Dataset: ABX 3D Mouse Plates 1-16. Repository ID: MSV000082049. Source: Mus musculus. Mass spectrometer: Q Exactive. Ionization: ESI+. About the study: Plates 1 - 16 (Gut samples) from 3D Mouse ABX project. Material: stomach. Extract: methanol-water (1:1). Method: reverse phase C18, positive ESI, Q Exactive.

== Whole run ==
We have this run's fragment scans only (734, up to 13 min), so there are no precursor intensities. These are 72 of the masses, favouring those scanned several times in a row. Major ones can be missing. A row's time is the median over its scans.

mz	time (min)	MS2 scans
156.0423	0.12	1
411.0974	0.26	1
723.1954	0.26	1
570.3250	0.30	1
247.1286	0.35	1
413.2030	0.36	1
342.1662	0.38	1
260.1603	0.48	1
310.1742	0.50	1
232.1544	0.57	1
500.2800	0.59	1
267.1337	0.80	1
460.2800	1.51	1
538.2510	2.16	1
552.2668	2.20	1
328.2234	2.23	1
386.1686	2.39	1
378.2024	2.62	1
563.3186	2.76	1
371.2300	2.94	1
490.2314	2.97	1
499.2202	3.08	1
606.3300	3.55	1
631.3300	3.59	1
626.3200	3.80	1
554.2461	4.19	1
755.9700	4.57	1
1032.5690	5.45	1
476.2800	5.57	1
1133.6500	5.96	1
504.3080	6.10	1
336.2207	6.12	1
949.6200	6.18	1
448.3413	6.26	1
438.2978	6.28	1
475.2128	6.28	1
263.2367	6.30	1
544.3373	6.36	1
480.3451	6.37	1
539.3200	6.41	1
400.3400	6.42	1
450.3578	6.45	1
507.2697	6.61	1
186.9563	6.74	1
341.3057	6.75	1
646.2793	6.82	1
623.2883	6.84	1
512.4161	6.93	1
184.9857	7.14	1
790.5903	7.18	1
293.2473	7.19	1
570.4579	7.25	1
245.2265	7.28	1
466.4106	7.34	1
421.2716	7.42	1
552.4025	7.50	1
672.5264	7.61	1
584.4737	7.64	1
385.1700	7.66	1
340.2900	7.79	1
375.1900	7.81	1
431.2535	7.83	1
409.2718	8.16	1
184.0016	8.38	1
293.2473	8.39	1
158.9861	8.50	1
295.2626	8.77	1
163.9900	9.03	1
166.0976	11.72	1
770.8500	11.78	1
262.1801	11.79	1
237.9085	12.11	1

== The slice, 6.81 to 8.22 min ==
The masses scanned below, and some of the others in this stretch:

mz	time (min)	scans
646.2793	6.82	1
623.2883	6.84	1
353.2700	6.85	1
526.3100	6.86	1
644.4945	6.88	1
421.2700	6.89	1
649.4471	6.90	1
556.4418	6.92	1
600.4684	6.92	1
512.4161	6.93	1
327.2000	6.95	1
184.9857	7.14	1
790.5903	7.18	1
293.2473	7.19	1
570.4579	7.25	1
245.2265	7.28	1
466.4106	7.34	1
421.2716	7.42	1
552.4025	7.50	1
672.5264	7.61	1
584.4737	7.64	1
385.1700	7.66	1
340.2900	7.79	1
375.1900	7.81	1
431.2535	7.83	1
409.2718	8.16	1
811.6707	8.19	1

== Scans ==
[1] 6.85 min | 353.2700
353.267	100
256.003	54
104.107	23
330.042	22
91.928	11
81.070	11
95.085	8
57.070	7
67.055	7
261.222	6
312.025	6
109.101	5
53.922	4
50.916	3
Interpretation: Composition C21H37O4+; not identified further. This scan alone may not settle the call.

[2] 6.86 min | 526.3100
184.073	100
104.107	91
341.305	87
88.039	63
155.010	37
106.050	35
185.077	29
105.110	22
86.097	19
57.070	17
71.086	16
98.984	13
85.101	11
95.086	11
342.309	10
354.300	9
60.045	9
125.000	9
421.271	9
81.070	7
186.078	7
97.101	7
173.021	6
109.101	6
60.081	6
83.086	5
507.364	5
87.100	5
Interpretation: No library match. No confident formula. Small ions: 109.101 C8H13+, 106.050 C3H8NO3+, 104.107 C5H14NO+, 97.101 C7H13+, 95.086 C7H11+, 88.039 C3H6NO2+, 86.097 C5H12N+, 85.101 C6H13+, 83.086 C6H11+, 81.070 C6H9+, 71.086 C5H11+, 60.081 C3H10N+, 60.045 C2H6NO+, 57.070 C4H9+.

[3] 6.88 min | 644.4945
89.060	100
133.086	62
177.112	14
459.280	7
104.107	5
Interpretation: C32H70NO11+; most likely C32H66O11 as [M+NH4]+. No structure assigned. (p = 0.89). Likely class: Organooxygen compounds.
Structure candidates for C32H66O11 [M+NH4]+, most likely first:
CCCCCCCCCCCCOCCOCCOCCOCCOCCOCCOCCOCCOCCOCCO (0.37)
CC(C)CC(C)CC(CC(C)C)OCCOCCOCCOCCOCCOCCOCCOCCOCCOCCO (0.06)
CCCCCCCCCCC(C)OCCOCCOCCOCCOCCOCCOCCOCCOCCOCCO (in silico) (0.04)
something else (0.53)
Fragment ions:
89.060 C4H9O2+
133.086 C6H13O3+
177.112 C8H17O4+
459.280 C20H43O11+

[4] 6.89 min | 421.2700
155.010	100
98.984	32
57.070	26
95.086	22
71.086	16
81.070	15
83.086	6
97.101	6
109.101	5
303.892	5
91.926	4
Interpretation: Tentative composition C21H42O6P+. (p = 0.74). Likely class: Glycerophospholipids.
Structure candidates for C21H41O6P [M+H]+, most likely first:
CPA(18:0/0:0), CCCCCCCCCCCCCCCCCC(=O)OCC1COP(=O)(O)O1 (0.41)
something else (0.59)
Fragment ions:
57.070 C4H9+
71.086 C5H11+
81.070 C6H9+
83.086 C6H11+
95.086 C7H11+
97.101 C7H13+
98.984 H4O4P+
109.101 C8H13+
155.010 C3H8O5P+

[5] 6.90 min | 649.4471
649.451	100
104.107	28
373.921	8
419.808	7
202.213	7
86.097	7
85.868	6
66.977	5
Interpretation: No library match. No confident formula. Small ions: 104.107 C5H14NO+, 86.097 C5H12N+.

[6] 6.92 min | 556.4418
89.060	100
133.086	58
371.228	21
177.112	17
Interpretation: Likely Octaethylene glycol monododecyl ether, CCCCCCCCCCCCOCCOCCOCCOCCOCCOCCOCCOCCO or a close isomer (C28H58O9, [M+NH4]+). (p = 0.74). Likely class: Organooxygen compounds.
Fragment ions:
89.060 C4H9O2+
133.086 C6H13O3+
177.112 C8H17O4+
371.228 C16H35O9+

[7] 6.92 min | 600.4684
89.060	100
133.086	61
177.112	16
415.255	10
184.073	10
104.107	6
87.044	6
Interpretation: Likely Polidocanol, CCCCCCCCCCCCOCCOCCOCCOCCOCCOCCOCCOCCOCCO or a close isomer (C30H62O10, [M+NH4]+). (p = 0.85). Likely class: Organooxygen compounds.
Fragment ions:
87.044 C4H7O2+
89.060 C4H9O2+
133.086 C6H13O3+
177.112 C8H17O4+
415.255 C18H39O10+

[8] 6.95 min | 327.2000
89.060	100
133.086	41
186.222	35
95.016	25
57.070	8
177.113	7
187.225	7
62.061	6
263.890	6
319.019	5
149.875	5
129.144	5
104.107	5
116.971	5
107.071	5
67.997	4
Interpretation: heptaethylene glycol, OCCOCCOCCOCCOCCOCCOCCO; C14H30O8, [M+H]+. No standard was run. (p = 0.92). Likely class: Organooxygen compounds. This scan alone may not settle the call.
Structure candidates for C14H30O8 [M+H]+, most likely first:
heptaethylene glycol, OCCOCCOCCOCCOCCOCCOCCO (0.92)
something else (0.08)
Fragment ions:
57.070 C4H9+
89.060 C4H9O2+ (*CCOCCO)
107.071 C4H11O3+ (*OCCOCCO)
133.086 C6H13O3+ (*CCOCCOCCO)
177.113 C8H17O4+ (*CCOCCOCCOCCO)

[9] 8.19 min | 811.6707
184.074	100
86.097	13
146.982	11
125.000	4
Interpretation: Likely the lipid SM 42:3;O2 (C47H91N2O6P, [M+H]+). (p = 0.75).
Fragment ions:
86.097 C5H12N+
125.000 C2H6O4P+
184.074 C5H15NO4P+

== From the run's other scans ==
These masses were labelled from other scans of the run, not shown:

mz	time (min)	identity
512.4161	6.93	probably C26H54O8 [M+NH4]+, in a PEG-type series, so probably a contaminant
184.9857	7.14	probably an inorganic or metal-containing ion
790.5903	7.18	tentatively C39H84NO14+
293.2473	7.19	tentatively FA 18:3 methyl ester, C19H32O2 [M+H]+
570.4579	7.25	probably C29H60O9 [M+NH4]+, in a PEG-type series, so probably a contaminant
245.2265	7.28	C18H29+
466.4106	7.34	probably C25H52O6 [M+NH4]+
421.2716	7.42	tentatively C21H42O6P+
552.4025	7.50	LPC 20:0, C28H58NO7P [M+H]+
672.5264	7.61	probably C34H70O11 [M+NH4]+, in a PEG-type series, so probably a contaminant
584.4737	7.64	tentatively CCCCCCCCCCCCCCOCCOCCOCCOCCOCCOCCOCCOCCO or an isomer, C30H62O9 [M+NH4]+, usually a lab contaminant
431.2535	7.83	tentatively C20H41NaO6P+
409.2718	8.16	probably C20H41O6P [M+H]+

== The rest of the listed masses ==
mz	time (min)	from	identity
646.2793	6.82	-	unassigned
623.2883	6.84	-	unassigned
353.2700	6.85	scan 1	probably C21H37O4+
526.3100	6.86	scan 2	unassigned
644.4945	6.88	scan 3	probably C32H66O11 [M+NH4]+, in a PEG-type series, so probably a contaminant
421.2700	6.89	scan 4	tentatively C21H42O6P+
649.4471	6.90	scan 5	unassigned
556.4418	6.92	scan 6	likely Octaethylene glycol monododecyl ether or an isomer, C28H58O9 [M+NH4]+, usually a lab contaminant
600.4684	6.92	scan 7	likely Polidocanol or an isomer, C30H62O10 [M+NH4]+, usually a lab contaminant
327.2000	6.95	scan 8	likely heptaethylene glycol, C14H30O8 [M+H]+, usually a lab contaminant
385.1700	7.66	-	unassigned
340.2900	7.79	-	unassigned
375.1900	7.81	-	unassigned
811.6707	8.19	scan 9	likely SM 42:3;O2, C47H91N2O6P [M+H]+